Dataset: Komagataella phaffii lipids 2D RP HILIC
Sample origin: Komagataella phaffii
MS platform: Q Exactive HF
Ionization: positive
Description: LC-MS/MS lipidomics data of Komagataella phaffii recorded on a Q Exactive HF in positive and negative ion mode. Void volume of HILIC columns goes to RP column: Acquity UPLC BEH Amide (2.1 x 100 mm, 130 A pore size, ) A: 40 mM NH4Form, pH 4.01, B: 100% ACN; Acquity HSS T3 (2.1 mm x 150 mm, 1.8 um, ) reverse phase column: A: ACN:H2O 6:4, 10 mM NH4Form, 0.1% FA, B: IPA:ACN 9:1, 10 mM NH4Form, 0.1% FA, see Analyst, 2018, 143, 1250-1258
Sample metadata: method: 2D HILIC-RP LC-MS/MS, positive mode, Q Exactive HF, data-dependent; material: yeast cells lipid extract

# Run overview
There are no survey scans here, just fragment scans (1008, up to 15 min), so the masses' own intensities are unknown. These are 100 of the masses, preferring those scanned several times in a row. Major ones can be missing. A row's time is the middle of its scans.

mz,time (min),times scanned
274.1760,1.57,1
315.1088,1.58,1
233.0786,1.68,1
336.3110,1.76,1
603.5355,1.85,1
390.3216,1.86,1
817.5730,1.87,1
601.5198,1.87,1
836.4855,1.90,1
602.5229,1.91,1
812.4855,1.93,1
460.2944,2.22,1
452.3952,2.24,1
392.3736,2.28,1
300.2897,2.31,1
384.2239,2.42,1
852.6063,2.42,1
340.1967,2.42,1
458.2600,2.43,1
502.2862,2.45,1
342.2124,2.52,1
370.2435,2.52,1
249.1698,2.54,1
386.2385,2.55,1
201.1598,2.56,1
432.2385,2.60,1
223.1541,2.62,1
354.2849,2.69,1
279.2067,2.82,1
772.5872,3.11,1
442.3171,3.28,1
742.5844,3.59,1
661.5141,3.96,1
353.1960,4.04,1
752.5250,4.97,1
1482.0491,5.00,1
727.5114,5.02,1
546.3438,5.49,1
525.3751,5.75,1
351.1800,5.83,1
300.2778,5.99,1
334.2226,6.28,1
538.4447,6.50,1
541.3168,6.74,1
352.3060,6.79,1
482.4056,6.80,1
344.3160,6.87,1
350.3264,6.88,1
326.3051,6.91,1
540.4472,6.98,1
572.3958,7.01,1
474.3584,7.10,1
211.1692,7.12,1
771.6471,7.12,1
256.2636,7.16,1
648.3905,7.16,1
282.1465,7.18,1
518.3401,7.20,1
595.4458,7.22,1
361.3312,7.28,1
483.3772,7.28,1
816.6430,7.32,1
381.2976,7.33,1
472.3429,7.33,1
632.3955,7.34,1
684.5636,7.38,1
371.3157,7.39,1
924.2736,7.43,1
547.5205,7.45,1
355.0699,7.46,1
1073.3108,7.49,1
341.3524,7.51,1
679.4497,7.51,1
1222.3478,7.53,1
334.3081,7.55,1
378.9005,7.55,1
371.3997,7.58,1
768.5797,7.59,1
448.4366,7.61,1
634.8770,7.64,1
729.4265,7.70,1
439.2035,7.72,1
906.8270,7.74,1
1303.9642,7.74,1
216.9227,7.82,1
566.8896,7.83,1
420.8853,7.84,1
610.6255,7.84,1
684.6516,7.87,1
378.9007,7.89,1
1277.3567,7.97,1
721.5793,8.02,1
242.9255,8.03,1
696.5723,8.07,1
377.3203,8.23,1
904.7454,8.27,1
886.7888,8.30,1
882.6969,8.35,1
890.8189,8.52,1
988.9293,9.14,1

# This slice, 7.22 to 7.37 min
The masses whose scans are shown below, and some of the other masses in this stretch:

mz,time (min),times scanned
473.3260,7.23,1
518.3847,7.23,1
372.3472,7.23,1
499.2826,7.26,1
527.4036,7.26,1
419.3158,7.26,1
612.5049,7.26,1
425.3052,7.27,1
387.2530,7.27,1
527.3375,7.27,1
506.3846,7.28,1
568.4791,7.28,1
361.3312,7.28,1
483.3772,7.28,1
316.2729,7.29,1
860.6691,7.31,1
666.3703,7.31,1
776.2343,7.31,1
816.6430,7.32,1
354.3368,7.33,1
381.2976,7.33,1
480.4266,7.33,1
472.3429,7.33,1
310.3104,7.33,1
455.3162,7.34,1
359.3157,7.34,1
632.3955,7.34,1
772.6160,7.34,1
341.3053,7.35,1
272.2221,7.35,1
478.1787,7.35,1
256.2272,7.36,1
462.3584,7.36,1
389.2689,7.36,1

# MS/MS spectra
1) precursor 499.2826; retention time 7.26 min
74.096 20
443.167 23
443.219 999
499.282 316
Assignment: [M+H]+ of C28H38N2O6, probably Teludipine, CCOC(=O)C1=C(C)NC(CN(C)C)=C(C(=O)OCC)C1c1ccccc1C=CC(=O)OC(C)(C)C. Estimated probability 0.82.
Fragment ions:
  499.282 C28H39N2O6+ (precursor)
  443.219 C24H31N2O6+
Possible structures for C28H38N2O6 [M+H]+ (probability):
  Teludipine, CCOC(=O)C1=C(C)NC(CN(C)C)=C(C(=O)OCC)C1c1ccccc1C=CC(=O)OC(C)(C)C (0.82)
  other (0.18)

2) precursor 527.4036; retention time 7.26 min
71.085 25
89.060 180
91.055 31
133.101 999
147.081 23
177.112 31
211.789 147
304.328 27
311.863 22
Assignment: Fragments with one fitting formula: 133.101 C10H13+, 89.060 C4H9O2+. Tentative formulas, best first: C29H55N2O6+, score 0.09. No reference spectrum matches.

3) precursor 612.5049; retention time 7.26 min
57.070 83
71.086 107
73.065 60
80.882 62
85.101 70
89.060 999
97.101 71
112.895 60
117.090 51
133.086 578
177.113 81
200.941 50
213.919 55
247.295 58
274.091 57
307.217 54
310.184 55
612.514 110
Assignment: [M+NH4]+ of C32H66O9; a weak lead is CCCCCCCCCCCCCCCCOCCOCCOCCOCCOCCOCCOCCOCCO or something close to it. Estimated probability 0.68. Likely class: Organooxygen compounds.
Fragment ions:
  117.090 C6H13O2+
  97.101 C7H13+
  85.101 C6H13+
  73.065 C4H9O+
  71.086 C5H11+
  57.070 C4H9+

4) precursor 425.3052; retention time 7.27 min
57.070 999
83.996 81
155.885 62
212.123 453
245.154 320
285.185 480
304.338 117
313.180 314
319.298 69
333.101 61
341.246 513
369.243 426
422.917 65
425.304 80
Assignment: The ion is C28H41O3+. Estimated probability 0.93.
Fragment ions:
  425.304 C28H41O3+ (precursor)
  369.243 C24H33O3+
  313.180 C20H25O3+
  285.185 C19H25O2+
  245.154 C16H21O2+
  57.070 C4H9+

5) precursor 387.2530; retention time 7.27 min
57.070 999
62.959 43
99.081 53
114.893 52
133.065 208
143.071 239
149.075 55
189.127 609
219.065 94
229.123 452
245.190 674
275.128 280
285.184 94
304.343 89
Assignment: Tentative composition C24H35O4+. Estimated probability 0.81.
Fragment ions:
  285.184 C19H25O2+
  275.128 C16H19O4+
  245.190 C17H25O+
  229.123 C15H17O2+
  219.065 C12H11O4+
  189.127 C13H17O+
  143.071 C7H11O3+
  133.065 C9H9O+
  99.081 C6H11O+
  57.070 C4H9+

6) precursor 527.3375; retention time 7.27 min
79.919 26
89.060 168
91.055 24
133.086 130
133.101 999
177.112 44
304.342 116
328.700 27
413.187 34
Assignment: Ion C32H47O6+, likely [M+H]+ of C32H46O6; structure open. Estimated probability 0.75.
Fragment ions:
  133.101 C10H13+

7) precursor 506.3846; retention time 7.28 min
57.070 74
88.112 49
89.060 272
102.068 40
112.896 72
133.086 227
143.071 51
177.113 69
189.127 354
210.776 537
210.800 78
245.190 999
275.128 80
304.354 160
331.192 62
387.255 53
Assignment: Tentative composition C30H52NO5+. Estimated probability 0.76.
Fragment ions:
  275.128 C16H19O4+
  245.190 C17H25O+
  189.127 C13H17O+
  57.070 C4H9+

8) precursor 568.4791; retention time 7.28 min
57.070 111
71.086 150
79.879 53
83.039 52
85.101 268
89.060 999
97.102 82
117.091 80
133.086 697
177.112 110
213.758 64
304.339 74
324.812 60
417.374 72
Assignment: [M+NH4]+ of C30H62O8; a weak lead is CCCCCCCCCCCCCCCCOCCOCCOCCOCCOCCOCCOCCO or something close to it. Estimated probability 0.64. Likely class: Organooxygen compounds.
Fragment ions:
  117.091 C6H13O2+
  97.102 C7H13+
  85.101 C6H13+
  71.086 C5H11+
  57.070 C4H9+

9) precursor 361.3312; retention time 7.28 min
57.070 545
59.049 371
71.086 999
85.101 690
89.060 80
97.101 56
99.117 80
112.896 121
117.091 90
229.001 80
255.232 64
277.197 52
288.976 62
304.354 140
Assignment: [M+H]+ of C21H44O4; a weak lead is 1-[1-(1-dodecoxypropan-2-yloxy)propan-2-yloxy]propan-2-ol, CCCCCCCCCCCCOCC(C)OCC(C)OCC(C)O or something close to it. Estimated probability 0.51. Likely class: Organooxygen compounds.
Fragment ions:
  117.091 C6H13O2+
  99.117 C7H15+
  97.101 C7H13+
  85.101 C6H13+
  71.086 C5H11+
  59.049 C3H7O+
  57.070 C4H9+

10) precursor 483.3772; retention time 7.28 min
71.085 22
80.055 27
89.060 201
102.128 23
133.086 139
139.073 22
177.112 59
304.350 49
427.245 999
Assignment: Fragments with one fitting formula: 133.086 C6H13O3+, 89.060 C4H9O2+. Formula: undetermined. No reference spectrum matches.

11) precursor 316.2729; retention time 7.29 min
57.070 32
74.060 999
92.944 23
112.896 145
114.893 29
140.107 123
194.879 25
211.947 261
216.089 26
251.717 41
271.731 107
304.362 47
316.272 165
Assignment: Fragments with one fitting formula: 74.060 C3H8NO+. Formula: undetermined. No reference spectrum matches.

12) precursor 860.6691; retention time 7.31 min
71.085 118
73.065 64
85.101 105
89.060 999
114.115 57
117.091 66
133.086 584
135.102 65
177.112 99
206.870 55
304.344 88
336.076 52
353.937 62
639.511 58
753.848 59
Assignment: Ion C44H94NO14+, likely [M+NH4]+ of C44H90O14; structure open. Estimated probability 0.85.
Fragment ions:
  177.112 C8H17O4+
  135.102 C6H15O3+
  133.086 C6H13O3+
  117.091 C6H13O2+
  89.060 C4H9O2+
  85.101 C6H13+
  73.065 C4H9O+
  71.085 C5H11+
Possible structures for C44H90O14 [M+NH4]+ (probability):
  CCCCCCCCCCCCCCCCCCOCCOCCOCCOCCOCCOCCOCCOCCOCCOCCOCCOCCOCCO (0.52)
  other (0.48)

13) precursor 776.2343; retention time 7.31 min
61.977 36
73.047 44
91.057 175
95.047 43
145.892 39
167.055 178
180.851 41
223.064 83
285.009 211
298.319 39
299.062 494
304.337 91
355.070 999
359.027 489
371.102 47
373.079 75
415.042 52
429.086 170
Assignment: Reads as siloxane background ion. Estimated probability 0.95.

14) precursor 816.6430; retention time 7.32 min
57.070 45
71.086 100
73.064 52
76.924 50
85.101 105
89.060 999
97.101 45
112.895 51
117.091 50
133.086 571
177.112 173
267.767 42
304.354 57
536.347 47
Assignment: Ion C42H90NO13+, likely [M+NH4]+ of C42H86O13; structure open. Estimated probability 0.94. Likely class: Organooxygen compounds.
Fragment ions:
  177.112 C8H17O4+
  133.086 C6H13O3+
  117.091 C6H13O2+
  97.101 C7H13+
  89.060 C4H9O2+
  85.101 C6H13+
  73.064 C4H9O+
  71.086 C5H11+
  57.070 C4H9+
Possible structures for C42H86O13 [M+NH4]+ (probability):
  CCCCCCCCCCCCCCCCCCOCCOCCOCCOCCOCCOCCOCCOCCOCCOCCOCCOCCO (0.49)
  other (0.51)

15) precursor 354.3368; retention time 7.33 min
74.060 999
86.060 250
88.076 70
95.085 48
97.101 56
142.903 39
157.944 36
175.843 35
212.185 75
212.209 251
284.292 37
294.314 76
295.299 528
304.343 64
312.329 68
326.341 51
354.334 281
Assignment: Ion C22H44NO2+, likely [M+H]+ of C22H43NO2; structure open. Estimated probability 0.85.
Fragment ions:
  354.334 C22H44NO2+ (precursor)
  326.341 C21H44NO+
  295.299 C20H39O+
  294.314 C20H40N+
  97.101 C7H13+
  95.085 C7H11+
  88.076 C4H10NO+
  86.060 C4H8NO+
  74.060 C3H8NO+

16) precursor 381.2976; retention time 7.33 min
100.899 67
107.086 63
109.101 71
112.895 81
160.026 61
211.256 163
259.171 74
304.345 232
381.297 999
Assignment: The ion is C21H42NaO4+. This ion alone may not settle the call.

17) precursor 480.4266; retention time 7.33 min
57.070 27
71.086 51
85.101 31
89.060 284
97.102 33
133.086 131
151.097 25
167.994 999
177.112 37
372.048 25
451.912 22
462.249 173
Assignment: Tentative composition C26H58NO6+.

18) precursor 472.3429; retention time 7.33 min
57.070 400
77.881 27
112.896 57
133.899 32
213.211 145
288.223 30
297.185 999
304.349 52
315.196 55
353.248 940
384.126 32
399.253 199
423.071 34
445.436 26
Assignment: Ion C29H46NO4+, likely [M+NH4]+ of C29H42O4; structure open. Estimated probability 0.86.
Fragment ions:
  399.253 C25H35O4+
  353.248 C24H33O2+
  315.196 C20H27O3+
  297.185 C20H25O2+
  57.070 C4H9+

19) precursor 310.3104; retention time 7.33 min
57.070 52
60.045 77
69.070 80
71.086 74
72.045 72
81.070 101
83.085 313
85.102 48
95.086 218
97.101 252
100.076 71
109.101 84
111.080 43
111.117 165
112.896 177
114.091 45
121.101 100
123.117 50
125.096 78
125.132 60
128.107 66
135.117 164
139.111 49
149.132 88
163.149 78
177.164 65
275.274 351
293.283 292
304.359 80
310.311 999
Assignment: Ion C20H40NO+, likely [M+H]+ of C20H39NO; structure open. Estimated probability 0.82.
Fragment ions:
  310.311 C20H40NO+ (precursor)
  293.283 C20H37O+
  275.274 C20H35+
  163.149 C12H19+
  149.132 C11H17+
  139.111 C9H15O+
  135.117 C10H15+
  128.107 C7H14NO+
  125.132 C9H17+
  125.096 C8H13O+
  123.117 C9H15+
  121.101 C9H13+
  114.091 C6H12NO+
  111.117 C8H15+
  111.080 C7H11O+
  109.101 C8H13+
  100.076 C5H10NO+
  97.101 C7H13+
  95.086 C7H11+
  85.102 C6H13+
  83.085 C6H11+
  81.070 C6H9+
  72.045 C3H6NO+
  71.086 C5H11+
  69.070 C5H9+
  60.045 C2H6NO+
  57.070 C4H9+

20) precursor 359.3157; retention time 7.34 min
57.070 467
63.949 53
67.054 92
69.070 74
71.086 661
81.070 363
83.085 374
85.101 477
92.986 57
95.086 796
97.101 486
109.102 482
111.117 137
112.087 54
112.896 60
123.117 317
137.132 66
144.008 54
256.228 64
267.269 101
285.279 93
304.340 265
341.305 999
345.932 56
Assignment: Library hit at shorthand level: MG 18:0 | C21H42O4 | [M+H]+. (monoacylglycerol).
Fragment ions:
  341.305 C21H41O3+
  285.279 C18H37O2+
  267.269 C18H35O+
  137.132 C10H17+
  123.117 C9H15+
  111.117 C8H15+
  109.102 C8H13+
  97.101 C7H13+
  95.086 C7H11+
  85.101 C6H13+
  83.085 C6H11+
  81.070 C6H9+
  71.086 C5H11+
  69.070 C5H9+
  67.054 C5H7+
  57.070 C4H9+

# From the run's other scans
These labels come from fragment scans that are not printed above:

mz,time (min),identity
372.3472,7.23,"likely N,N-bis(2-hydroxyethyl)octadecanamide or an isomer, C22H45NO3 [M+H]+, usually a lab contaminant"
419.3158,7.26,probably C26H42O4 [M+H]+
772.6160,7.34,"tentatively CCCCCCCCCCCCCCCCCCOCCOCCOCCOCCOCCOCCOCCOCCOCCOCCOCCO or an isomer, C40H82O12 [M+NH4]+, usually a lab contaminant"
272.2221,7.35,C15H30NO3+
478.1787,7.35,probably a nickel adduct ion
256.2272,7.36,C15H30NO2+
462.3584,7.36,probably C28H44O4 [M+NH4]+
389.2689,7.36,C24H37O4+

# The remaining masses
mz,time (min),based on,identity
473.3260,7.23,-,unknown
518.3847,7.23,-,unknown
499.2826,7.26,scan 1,"likely Teludipine, C28H38N2O6 [M+H]+"
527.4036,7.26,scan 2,unknown
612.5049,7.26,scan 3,"tentatively CCCCCCCCCCCCCCCCOCCOCCOCCOCCOCCOCCOCCOCCO or an isomer, C32H66O9 [M+NH4]+, usually a lab contaminant"
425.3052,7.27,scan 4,C28H41O3+
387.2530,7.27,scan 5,tentatively C24H35O4+
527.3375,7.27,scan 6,probably C32H46O6 [M+H]+
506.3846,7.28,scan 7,tentatively C30H52NO5+
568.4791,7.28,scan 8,"tentatively CCCCCCCCCCCCCCCCOCCOCCOCCOCCOCCOCCOCCO or an isomer, C30H62O8 [M+NH4]+, usually a lab contaminant"
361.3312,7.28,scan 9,"tentatively 1-[1-(1-dodecoxypropan-2-yloxy)propan-2-yloxy]propan-2-ol or an isomer, C21H44O4 [M+H]+, usually a lab contaminant"
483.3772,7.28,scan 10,unknown
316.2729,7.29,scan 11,unknown
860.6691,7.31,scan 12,probably C44H90O14 [M+NH4]+
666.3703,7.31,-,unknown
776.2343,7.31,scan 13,probably a siloxane background ion
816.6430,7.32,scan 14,probably C42H86O13 [M+NH4]+
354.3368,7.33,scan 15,probably C22H43NO2 [M+H]+
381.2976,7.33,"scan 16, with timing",probably [M+Na]+ of the molecule that gives 359.3157 (putatively MG 18:0)
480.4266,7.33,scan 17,tentatively C26H58NO6+
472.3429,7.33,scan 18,probably C29H42O4 [M+NH4]+
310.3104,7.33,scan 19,probably C20H39NO [M+H]+
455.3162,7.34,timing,probably [M+H]+ of the molecule that gives 472.3429 (C29H42O4)
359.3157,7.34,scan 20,"putatively MG 18:0, C21H42O4 [M+H]+"
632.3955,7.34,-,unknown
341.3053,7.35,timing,probably [M+H-H2O]+ of the molecule that gives 359.3157 (putatively MG 18:0)

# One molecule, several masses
- At 7.33 min, 2 masses probably come from one molecule, C29H42O4: 472.3429 [M+NH4]+ and 455.3162 [M+H]+.
- At 7.34 min, 3 masses probably come from one molecule, putatively MG 18:0 (C21H42O4): 359.3157 [M+H]+, 381.2976 [M+Na]+ and 341.3053 [M+H-H2O]+.